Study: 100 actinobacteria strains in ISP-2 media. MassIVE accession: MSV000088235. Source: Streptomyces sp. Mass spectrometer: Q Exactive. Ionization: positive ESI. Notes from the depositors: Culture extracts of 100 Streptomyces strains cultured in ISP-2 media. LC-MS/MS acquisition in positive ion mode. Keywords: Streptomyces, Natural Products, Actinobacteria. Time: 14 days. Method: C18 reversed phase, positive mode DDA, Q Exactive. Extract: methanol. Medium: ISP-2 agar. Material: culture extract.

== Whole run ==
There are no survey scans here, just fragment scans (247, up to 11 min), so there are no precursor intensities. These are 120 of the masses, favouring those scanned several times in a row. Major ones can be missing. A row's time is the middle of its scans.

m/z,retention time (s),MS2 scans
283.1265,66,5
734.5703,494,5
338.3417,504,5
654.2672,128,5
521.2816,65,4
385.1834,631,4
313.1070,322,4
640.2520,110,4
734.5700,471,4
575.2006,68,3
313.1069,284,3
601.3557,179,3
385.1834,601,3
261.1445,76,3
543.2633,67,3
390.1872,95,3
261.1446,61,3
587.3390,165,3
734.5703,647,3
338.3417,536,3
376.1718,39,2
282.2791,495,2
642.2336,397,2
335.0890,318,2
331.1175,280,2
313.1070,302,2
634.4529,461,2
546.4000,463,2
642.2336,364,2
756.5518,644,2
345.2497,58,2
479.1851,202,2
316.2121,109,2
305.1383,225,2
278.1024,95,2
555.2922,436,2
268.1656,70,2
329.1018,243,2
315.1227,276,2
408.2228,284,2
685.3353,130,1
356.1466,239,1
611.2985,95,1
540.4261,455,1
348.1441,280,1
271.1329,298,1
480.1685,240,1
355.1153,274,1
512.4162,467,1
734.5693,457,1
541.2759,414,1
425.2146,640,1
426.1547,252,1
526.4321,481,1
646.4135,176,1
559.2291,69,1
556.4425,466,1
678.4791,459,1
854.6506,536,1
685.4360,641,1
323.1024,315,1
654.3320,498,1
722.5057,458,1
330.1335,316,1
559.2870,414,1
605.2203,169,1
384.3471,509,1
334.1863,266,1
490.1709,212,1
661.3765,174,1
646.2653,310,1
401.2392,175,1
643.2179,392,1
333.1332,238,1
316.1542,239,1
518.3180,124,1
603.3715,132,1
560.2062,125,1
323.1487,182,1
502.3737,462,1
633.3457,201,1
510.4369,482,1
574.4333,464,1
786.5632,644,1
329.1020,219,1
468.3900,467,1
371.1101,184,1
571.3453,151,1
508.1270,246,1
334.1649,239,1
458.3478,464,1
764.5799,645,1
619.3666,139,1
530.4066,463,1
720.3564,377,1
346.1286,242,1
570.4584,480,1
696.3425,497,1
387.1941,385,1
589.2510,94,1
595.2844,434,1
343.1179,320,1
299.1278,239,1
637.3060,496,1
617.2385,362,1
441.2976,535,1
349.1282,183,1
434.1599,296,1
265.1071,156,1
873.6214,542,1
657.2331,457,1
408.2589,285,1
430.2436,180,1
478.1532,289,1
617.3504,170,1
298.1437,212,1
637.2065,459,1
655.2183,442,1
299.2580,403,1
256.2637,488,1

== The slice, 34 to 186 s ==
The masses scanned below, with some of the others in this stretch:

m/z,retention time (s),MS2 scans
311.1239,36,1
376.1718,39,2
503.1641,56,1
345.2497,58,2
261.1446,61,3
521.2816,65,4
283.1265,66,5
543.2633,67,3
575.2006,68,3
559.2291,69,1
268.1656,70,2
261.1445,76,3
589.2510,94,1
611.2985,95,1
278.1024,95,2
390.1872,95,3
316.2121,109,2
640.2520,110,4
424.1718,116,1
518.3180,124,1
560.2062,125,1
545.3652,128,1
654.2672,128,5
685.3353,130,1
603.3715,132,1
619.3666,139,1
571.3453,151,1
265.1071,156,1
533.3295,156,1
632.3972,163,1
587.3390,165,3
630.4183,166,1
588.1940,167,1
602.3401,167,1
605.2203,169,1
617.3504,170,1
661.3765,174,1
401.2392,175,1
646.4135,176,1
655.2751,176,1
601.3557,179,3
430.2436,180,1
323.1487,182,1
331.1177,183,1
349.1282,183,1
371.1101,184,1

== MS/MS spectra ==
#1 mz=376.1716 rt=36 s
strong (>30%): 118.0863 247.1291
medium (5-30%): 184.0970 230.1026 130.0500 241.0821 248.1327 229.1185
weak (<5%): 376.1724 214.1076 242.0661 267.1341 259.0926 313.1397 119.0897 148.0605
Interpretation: C15H26N3O8+; most likely C15H25N3O8 as [M+H]+. No structure assigned. Estimated probability 0.97.
Structure candidates for C15H25N3O8 [M+H]+, most likely first: 0.13 CC(C)C(NC(=O)CCC(NC(=O)CCC(N)C(=O)O)C(=O)O)C(=O)O (in silico); 0.87 none of these
Assigned peaks: 118.0863 C5H12NO2+; 130.0500 C5H8NO3+; 184.0970 C9H14NO3+; 214.1076 C10H16NO4+; 229.1185 C10H17N2O4+; 230.1026 C10H16NO5+; 241.0821 C10H13N2O5+; 247.1291 C10H19N2O5+; 376.1724 C15H26N3O8+ precursor

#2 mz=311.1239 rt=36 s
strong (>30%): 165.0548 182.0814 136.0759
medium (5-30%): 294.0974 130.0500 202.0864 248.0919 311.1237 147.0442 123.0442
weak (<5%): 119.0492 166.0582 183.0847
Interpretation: Putatively Glutamyltyrosine (C14H18N2O6, [M+H]+): NC(CCC(O)=NC(Cc1ccc(O)cc1)C(=O)O)C(=O)O Isomers are not excluded.
Assigned peaks: 119.0492 C8H7O+; 123.0442 C7H7O2+; 130.0500 C5H8NO3+; 136.0759 C8H10NO+ tyrosine immonium; 147.0442 C9H7O2+; 165.0548 C9H9O3+ (*C(Cc1ccc(O)cc1)C(=O)O); 182.0814 C9H12NO3+; 202.0864 C12H12NO2+; 248.0919 C13H14NO4+ (loss of CH5NO2); 294.0974 C14H16NO6+ (loss of NH3); 311.1237 C14H19N2O6+ precursor

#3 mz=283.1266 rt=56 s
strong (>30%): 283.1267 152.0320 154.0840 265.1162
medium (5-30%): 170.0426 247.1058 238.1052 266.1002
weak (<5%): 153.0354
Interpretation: [M+Na]+ of C11H20N2O5; a weak lead is gamma-Glutamylleucine, CC(C)CC(NC(=O)CCC(N)C(=O)O)C(=O)O or something close to it. Estimated probability 0.54.
Structure candidates for C11H20N2O5 [M+Na]+, most likely first: 0.15 gamma-Glutamylleucine, CC(C)CC(NC(=O)CCC(N)C(=O)O)C(=O)O; 0.05 gamma-Glu-Ile, CCC(C)C(NC(=O)CCC(N)C(=O)O)C(=O)O; 0.80 none of these
Assigned peaks: 152.0320 C5H7NNaO3+; 154.0840 C6H13NNaO2+; 170.0426 C5H9NNaO4+; 238.1052 C10H17NNaO4+ (loss of CH3NO); 265.1162 C11H18N2NaO4+ (loss of H2O); 266.1002 C11H17NNaO5+ (loss of NH3); 283.1267 C11H20N2NaO5+ precursor

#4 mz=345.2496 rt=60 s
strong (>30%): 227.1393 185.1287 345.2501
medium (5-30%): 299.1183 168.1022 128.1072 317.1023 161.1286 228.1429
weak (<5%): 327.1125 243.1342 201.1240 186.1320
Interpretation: C16H33N4O4+; most likely C16H32N4O4 as [M+H]+. No structure assigned. Estimated probability 0.95.
Structure candidates for C16H32N4O4 [M+H]+, most likely first: 0.19 CC(=O)NCCCCCNC(=O)CCC(=O)N(O)CCCCCN (in silico); 0.81 none of these
Assigned peaks: 128.1072 C7H14NO+; 161.1286 C7H17N2O2+; 168.1022 C9H14NO2+; 185.1287 C9H17N2O2+; 201.1240 C9H17N2O3+; 227.1393 C11H19N2O3+; 243.1342 C11H19N2O4+; 345.2501 C16H33N4O4+ precursor

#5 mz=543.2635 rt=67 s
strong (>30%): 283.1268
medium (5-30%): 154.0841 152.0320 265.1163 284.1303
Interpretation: Appears at about the same time as scan 3, and together they fit one molecule, C11H20N2O5, as [M+Na]+ there and [2M+Na]+ here. So this ion is probably C22H40N4NaO10+.
Assigned peaks: 152.0320 C5H7NNaO3+; 154.0841 C6H13NNaO2+; 265.1163 C11H18N2NaO4+; 283.1268 C11H20N2NaO5+

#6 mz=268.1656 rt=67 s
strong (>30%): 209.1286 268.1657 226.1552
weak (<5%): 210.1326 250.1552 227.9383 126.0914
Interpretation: C13H22N3O3+; most likely C13H21N3O3 as [M+H]+. No structure assigned. Estimated probability 0.94.
Structure candidates for C13H21N3O3 [M+H]+, most likely first: 0.21 CC(=O)NCCCCC1NC(=O)C2CCCN2C1=O (in silico); 0.79 none of these
Assigned peaks: 209.1286 C11H17N2O2+ (loss of C2H5NO); 226.1552 C11H20N3O2+ (loss of C2H2O); 268.1657 C13H22N3O3+ precursor

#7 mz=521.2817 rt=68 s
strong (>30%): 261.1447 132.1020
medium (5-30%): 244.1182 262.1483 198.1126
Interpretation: Elutes with scan 3, and together they fit one molecule, C11H20N2O5, as [M+Na]+ there and [2M+H]+ here. That would make the ion C22H41N4O10+.
Assigned peaks: 132.1020 C6H14NO2+; 198.1126 C10H16NO3+; 244.1182 C11H18NO5+; 261.1447 C11H21N2O5+

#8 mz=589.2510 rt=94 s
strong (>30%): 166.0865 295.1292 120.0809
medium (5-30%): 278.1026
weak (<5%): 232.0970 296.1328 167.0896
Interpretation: Ion formula C28H37N4O10+; adduct and structure open. Estimated probability 1.00.
Assigned peaks: 120.0809 C8H10N+; 166.0865 C9H12NO2+; 232.0970 C13H14NO3+; 278.1026 C14H16NO5+; 295.1292 C14H19N2O5+

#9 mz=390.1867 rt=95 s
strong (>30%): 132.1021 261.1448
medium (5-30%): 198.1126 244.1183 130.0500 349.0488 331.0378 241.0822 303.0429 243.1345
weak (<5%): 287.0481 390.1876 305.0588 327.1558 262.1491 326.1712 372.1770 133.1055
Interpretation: C16H28N3O8+; most likely C16H27N3O8 as [M+H]+. No structure assigned. Estimated probability 0.98. Likely class: Carboxylic acids and derivatives.
Assigned peaks: 130.0500 C5H8NO3+; 132.1021 C6H14NO2+; 198.1126 C10H16NO3+; 241.0822 C10H13N2O5+; 243.1345 C11H19N2O4+; 244.1183 C11H18NO5+; 261.1448 C11H21N2O5+; 390.1876 C16H28N3O8+ precursor

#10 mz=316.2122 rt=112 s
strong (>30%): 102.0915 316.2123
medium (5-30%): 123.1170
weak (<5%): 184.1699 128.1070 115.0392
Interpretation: C16H30NO5+; most likely C16H29NO5 as [M+H]+. No structure assigned. Estimated probability 0.91.
Structure candidates for C16H29NO5 [M+H]+, most likely first: 0.11 COC(=O)CCC(=O)OCCN1C(C)(C)CC(O)CC1(C)C; 0.03 CC1(C)CC(OC(=O)CCCC(=O)O)CC(C)(C)N1CCO (in silico); 0.03 COC(=O)CCC(=O)OC1CC(C)(C)N(CCO)C(C)(C)C1 (in silico); 0.83 none of these
Assigned peaks: 102.0915 C5H12NO+; 123.1170 C9H15+; 184.1699 C11H22NO+; 316.2123 C16H30NO5+ precursor

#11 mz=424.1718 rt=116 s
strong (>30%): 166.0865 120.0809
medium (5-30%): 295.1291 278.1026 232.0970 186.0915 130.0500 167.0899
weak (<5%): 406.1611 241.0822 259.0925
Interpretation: C19H26N3O8+; most likely C19H25N3O8 as [M+H]+. No structure assigned. Estimated probability 1.00.
Structure candidates for C19H25N3O8 [M+H]+, most likely first: 0.16 NC(CCC(=O)NC(CCC(=O)NC(Cc1ccccc1)C(=O)O)C(=O)O)C(=O)O (in silico); 0.03 NC(CCC(=O)NC(CCC(=O)O)C(=O)NC(Cc1ccccc1)C(=O)O)C(=O)O (in silico); 0.81 none of these
Assigned peaks: 120.0809 C8H10N+; 130.0500 C5H8NO3+; 166.0865 C9H12NO2+; 186.0915 C12H12NO+; 232.0970 C13H14NO3+; 278.1026 C14H16NO5+; 295.1291 C14H19N2O5+; 406.1611 C19H24N3O7+ (loss of H2O)

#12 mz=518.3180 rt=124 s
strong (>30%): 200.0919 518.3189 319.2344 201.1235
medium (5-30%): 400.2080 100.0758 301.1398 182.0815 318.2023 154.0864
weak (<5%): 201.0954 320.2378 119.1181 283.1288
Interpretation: C23H44N5O8+; most likely C23H43N5O8 as [M+H]+. No structure assigned. Estimated probability 0.99.
Structure candidates for C23H43N5O8 [M+H]+, most likely first: 0.09 NCCCCCN(O)C(=O)CCC(=O)NCCCCCN(O)C(=O)CCC(=O)NCCCCC(=O)O (in silico); 0.08 CC(C)C(NC(=O)CCC(=O)N(O)CCCCCNC(=O)CCC(=O)N(O)CCCCCN)C(=O)O (in silico); 0.83 none of these
Assigned peaks: 100.0758 C5H10NO+; 154.0864 C8H12NO2+; 182.0815 C9H12NO3+; 200.0919 C9H14NO4+; 201.1235 C9H17N2O3+; 301.1398 C13H21N2O6+; 318.2023 C14H28N3O5+; 319.2344 C14H31N4O4+; 400.2080 C18H30N3O7+; 518.3189 C23H44N5O8+ precursor

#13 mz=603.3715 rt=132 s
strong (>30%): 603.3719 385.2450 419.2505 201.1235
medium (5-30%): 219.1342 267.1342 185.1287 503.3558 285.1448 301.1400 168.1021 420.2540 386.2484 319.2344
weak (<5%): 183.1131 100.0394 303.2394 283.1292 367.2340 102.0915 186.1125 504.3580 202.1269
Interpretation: C27H51N6O9+; most likely C27H50N6O9 as [M+H]+. No structure assigned. Estimated probability 0.99.
Structure candidates for C27H50N6O9 [M+H]+, most likely first: 0.12 NCCCCCNC(=O)CCC(=O)N(O)CCCCCNC(=O)CCC(=O)N(O)CCCCCNC(=O)CCC(=O)O (in silico); 0.88 none of these
Assigned peaks: 100.0394 C4H6NO2+; 168.1021 C9H14NO2+; 183.1131 C9H15N2O2+; 185.1287 C9H17N2O2+; 201.1235 C9H17N2O3+; 303.2394 C14H31N4O3+; 319.2344 C14H31N4O4+; 419.2505 C18H35N4O7+; 503.3558 C23H47N6O6+; 603.3719 C27H51N6O9+ precursor

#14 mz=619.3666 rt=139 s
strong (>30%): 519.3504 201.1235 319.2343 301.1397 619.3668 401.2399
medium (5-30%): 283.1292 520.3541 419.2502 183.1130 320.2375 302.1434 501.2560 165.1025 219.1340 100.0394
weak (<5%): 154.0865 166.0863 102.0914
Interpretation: [M+H]+ of C27H50N6O10. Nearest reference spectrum Desferrioxamine G1, NCCCCCN(O)C(=O)CCC(=O)NCCCCCN(O)C(=O)CCC(=O)NCCCCCN(O)C(=O)CCC(=O)O; the fit is partial, so an isomer is as likely.
Assigned peaks: 201.1235 C9H17N2O3+; 319.2343 C14H31N4O4+; 519.3504 C23H47N6O7+; 619.3668 C27H51N6O10+ precursor

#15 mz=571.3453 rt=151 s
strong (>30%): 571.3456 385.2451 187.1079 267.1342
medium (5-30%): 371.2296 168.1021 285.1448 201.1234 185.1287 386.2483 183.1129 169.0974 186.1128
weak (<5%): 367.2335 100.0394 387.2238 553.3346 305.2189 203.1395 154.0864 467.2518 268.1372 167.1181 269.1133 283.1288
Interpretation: C26H47N6O8+; most likely C26H46N6O8 as [M+H]+. No structure assigned. Estimated probability 0.99. Likely class: Macrolactams.
Assigned peaks: 100.0394 C4H6NO2+; 168.1021 C9H14NO2+; 169.0974 C8H13N2O2+; 183.1129 C9H15N2O2+; 185.1287 C9H17N2O2+; 186.1128 C9H16NO3+; 187.1079 C8H15N2O3+; 201.1234 C9H17N2O3+; 203.1395 C9H19N2O3+; 305.2189 C13H29N4O4+; 371.2296 C17H31N4O5+; 385.2451 C18H33N4O5+; 387.2238 C17H31N4O6+; 553.3346 C26H45N6O7+ (loss of H2O); 571.3456 C26H47N6O8+ precursor

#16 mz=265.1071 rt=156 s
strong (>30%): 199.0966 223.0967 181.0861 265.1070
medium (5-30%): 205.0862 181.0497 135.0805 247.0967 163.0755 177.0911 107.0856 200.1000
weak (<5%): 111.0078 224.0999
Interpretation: Ion formula C14H17O5+; adduct and structure open. Estimated probability 1.00.
Assigned peaks: 107.0856 C8H11+; 111.0078 C5H3O3+; 135.0805 C9H11O+; 163.0755 C10H11O2+; 177.0911 C11H13O2+ (loss of C3H4O3); 181.0497 C9H9O4+ (loss of C5H8O); 181.0861 C10H13O3+ (loss of C4H4O2); 199.0966 C10H15O4+ (loss of C4H2O); 205.0862 C12H13O3+ (loss of C2H4O2); 223.0967 C12H15O4+ (loss of C2H2O); 247.0967 C14H15O4+ (loss of H2O); 265.1070 C14H17O5+ precursor

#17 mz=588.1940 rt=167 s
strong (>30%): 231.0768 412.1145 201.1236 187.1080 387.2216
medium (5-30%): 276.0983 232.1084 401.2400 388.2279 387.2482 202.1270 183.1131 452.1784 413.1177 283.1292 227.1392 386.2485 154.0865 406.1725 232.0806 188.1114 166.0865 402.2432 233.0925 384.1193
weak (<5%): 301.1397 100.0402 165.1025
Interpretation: Ion formula C26H30N5O11+; adduct and structure open. This ion alone may not settle the call. Estimated probability 0.91.
Assigned peaks: 100.0402 C4H6NO2+; 154.0865 C8H12NO2+; 166.0865 C9H12NO2+; 183.1131 C9H15N2O2+; 187.1080 C8H15N2O3+; 201.1236 C9H17N2O3+; 227.1392 C11H19N2O3+; 231.0768 C12H11N2O3+; 232.1084 C12H14N3O2+; 233.0925 C12H13N2O3+; 276.0983 C13H14N3O4+; 283.1292 C13H19N2O5+; 301.1397 C13H21N2O6+; 384.1193 C19H18N3O6+; 412.1145 C20H18N3O7+; 452.1784 C19H26N5O8+

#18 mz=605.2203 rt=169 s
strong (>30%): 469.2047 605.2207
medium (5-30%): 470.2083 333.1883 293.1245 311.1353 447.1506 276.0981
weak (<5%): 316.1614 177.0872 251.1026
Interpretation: [M+H]+, C26H32N6O11, N=C(N)NCCCC(NC(=O)c1cccc(O)c1O)C(=O)NC(CCCN(C=O)OC(=O)c1cccc(O)c1O)C(=O)O, Mirubactin [level 2].
Assigned peaks: 177.0872 C6H13N2O4+; 276.0981 C13H14N3O4+; 333.1883 C12H25N6O5+; 447.1506 C20H23N4O8+; 605.2207 C26H33N6O11+ precursor

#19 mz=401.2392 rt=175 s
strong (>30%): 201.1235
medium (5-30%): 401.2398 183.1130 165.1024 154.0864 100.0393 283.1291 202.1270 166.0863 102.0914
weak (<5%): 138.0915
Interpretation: [M+H]+ of Bisucaberin (C18H32N4O6); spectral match. C1CCNC(=O)CCC(=O)N(O)CCCCCNC(=O)CCC(=O)N(O)CC1.
Assigned peaks: 100.0393 C4H6NO2+; 138.0915 C8H12NO+; 154.0864 C8H12NO2+; 165.1024 C9H13N2O+; 166.0863 C9H12NO2+; 183.1130 C9H15N2O2+; 201.1235 C9H17N2O3+; 283.1291 C13H19N2O5+; 401.2398 C18H33N4O6+ precursor

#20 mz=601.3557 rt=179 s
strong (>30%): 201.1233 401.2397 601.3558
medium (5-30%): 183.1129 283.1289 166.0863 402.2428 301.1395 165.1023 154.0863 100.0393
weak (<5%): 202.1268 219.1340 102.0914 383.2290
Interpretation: Putatively deferrioxamine E (C27H48N6O9, [M+H]+): O=C1CCC(=O)N(O)CCCCCNC(=O)CCC(=O)N(O)CCCCCNC(=O)CCC(=O)N(O)CCCCCN1.
Assigned peaks: 100.0393 C4H6NO2+; 102.0914 C5H12NO+; 154.0863 C8H12NO2+; 165.1023 C9H13N2O+; 166.0863 C9H12NO2+; 183.1129 C9H15N2O2+; 201.1233 C9H17N2O3+; 219.1340 C9H19N2O4+; 401.2397 C18H33N4O6+; 601.3558 C27H49N6O9+ precursor

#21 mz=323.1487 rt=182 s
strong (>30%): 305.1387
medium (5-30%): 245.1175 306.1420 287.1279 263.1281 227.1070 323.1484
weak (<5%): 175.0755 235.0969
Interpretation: Ion formula probably C17H23O6+. Estimated probability 0.80.
Assigned peaks: 175.0755 C11H11O2+; 227.1070 C15H15O2+; 245.1175 C15H17O3+ (loss of C2H6O3); 263.1281 C15H19O4+ (loss of C2H4O2); 287.1279 C17H19O4+ (loss of 2 H2O); 305.1387 C17H21O5+ (loss of H2O); 323.1484 C17H23O6+ precursor

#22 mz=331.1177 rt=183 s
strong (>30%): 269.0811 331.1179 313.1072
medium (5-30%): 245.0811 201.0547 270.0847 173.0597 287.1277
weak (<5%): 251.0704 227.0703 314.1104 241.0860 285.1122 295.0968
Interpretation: Ion formula C18H19O6+; adduct and structure open. Estimated probability 1.00.
Assigned peaks: 173.0597 C11H9O2+; 201.0547 C12H9O3+; 227.0703 C14H11O3+; 241.0860 C15H13O3+ (loss of C3H6O3); 245.0811 C14H13O4+ (loss of C4H6O2); 251.0704 C16H11O3+; 269.0811 C16H13O4+ (loss of C2H6O2); 287.1277 C17H19O4+ (loss of CO2); 313.1072 C18H17O5+ (loss of H2O); 331.1179 C18H19O6+ precursor

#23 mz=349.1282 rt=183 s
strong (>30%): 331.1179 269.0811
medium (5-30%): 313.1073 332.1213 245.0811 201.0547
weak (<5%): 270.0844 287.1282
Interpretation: C18H21O7+; most likely C18H20O7 as [M+H]+. No structure assigned. Estimated probability 0.96.
Structure candidates for C18H20O7 [M+H]+, most likely first: 0.14 15-O-desmethyl-(5Z)-7-oxozeaenol, CC1CC=CC(=O)C(O)C(O)CC=Cc2cc(O)cc(O)c2C(=O)O1; 0.86 none of these
Assigned peaks: 201.0547 C12H9O3+; 245.0811 C14H13O4+; 269.0811 C16H13O4+; 313.1073 C18H17O5+ (loss of 2 H2O); 331.1179 C18H19O6+ (loss of H2O)

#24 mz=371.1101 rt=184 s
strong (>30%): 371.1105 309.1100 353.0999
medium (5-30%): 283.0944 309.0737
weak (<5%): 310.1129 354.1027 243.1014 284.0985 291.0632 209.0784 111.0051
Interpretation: Comes out with scan 23, and the two masses fit one molecule, C18H20O7, as [M+H]+ there and [M+Na]+ here. The ion is then C18H20NaO7+.
Assigned peaks: 243.1014 C15H15O3+; 283.0944 C15H16NaO4+ (loss of C3H4O3); 309.0737 C16H14NaO5+ (loss of C2H6O2); 309.1100 C17H18NaO4+ (loss of CH2O3); 353.0999 C18H18NaO6+ (loss of H2O); 371.1105 C18H20NaO7+ precursor

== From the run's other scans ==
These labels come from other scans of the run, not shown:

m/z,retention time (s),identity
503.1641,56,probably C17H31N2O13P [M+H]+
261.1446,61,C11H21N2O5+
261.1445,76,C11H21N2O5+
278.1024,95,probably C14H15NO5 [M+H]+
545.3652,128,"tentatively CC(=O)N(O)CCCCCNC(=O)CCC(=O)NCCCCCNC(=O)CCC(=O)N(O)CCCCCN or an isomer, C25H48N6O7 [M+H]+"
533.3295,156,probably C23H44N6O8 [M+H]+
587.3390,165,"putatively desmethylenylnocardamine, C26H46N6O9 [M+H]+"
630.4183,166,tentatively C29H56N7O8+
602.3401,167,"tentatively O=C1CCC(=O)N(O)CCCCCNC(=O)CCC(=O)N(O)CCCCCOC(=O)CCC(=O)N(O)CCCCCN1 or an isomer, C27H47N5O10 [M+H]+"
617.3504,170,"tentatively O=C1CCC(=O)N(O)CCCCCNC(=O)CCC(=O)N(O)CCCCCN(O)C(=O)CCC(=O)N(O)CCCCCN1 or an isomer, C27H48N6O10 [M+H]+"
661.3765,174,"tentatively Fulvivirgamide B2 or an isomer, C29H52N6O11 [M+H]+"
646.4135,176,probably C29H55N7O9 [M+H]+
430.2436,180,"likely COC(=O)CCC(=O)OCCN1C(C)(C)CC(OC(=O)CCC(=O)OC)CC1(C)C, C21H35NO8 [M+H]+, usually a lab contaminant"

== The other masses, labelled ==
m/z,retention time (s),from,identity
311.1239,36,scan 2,"putatively Glutamyltyrosine, C14H18N2O6 [M+H]+"
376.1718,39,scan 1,probably C15H25N3O8 [M+H]+
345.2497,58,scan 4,probably C16H32N4O4 [M+H]+
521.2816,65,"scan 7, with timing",probably [2M+H]+ of the molecule that gives 283.1265 (tentatively gamma-Glutamylleucine or an isomer)
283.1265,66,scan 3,"tentatively gamma-Glutamylleucine or an isomer, C11H20N2O5 [M+Na]+"
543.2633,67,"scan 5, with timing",probably [2M+Na]+ of the molecule that gives 283.1265 (tentatively gamma-Glutamylleucine or an isomer)
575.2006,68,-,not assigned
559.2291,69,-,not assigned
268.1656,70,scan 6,probably C13H21N3O3 [M+H]+
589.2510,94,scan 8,C28H37N4O10+
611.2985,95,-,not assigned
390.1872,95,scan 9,probably C16H27N3O8 [M+H]+
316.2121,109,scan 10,probably C16H29NO5 [M+H]+
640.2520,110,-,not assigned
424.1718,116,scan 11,probably C19H25N3O8 [M+H]+
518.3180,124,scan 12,probably C23H43N5O8 [M+H]+
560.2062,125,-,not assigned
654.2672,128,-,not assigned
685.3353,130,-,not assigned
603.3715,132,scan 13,probably C27H50N6O9 [M+H]+
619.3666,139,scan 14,"tentatively Desferrioxamine G1 or an isomer, C27H50N6O10 [M+H]+"
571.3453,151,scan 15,probably C26H46N6O8 [M+H]+
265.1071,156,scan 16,C14H17O5+
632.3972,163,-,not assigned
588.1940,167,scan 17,probably C26H30N5O11+
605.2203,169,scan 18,"putatively Mirubactin, C26H32N6O11 [M+H]+"
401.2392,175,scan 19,"putatively Bisucaberin, C18H32N4O6 [M+H]+"
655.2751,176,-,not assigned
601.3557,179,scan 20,"putatively deferrioxamine E, C27H48N6O9 [M+H]+"
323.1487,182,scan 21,tentatively C17H23O6+
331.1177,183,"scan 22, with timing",probably [M+H-H2O]+ of the molecule that gives 349.1282 (C18H20O7)
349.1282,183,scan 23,probably C18H20O7 [M+H]+
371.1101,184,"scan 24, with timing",probably [M+Na]+ of the molecule that gives 349.1282 (C18H20O7)

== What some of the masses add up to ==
- At 66 s, 3 masses probably come from one molecule, tentatively gamma-Glutamylleucine or an isomer (C11H20N2O5): 283.1265 [M+Na]+, 521.2816 [2M+H]+ and 543.2633 [2M+Na]+.
- At 183 s, 3 masses probably come from one molecule, C18H20O7: 349.1282 [M+H]+, 371.1101 [M+Na]+ and 331.1177 [M+H-H2O]+.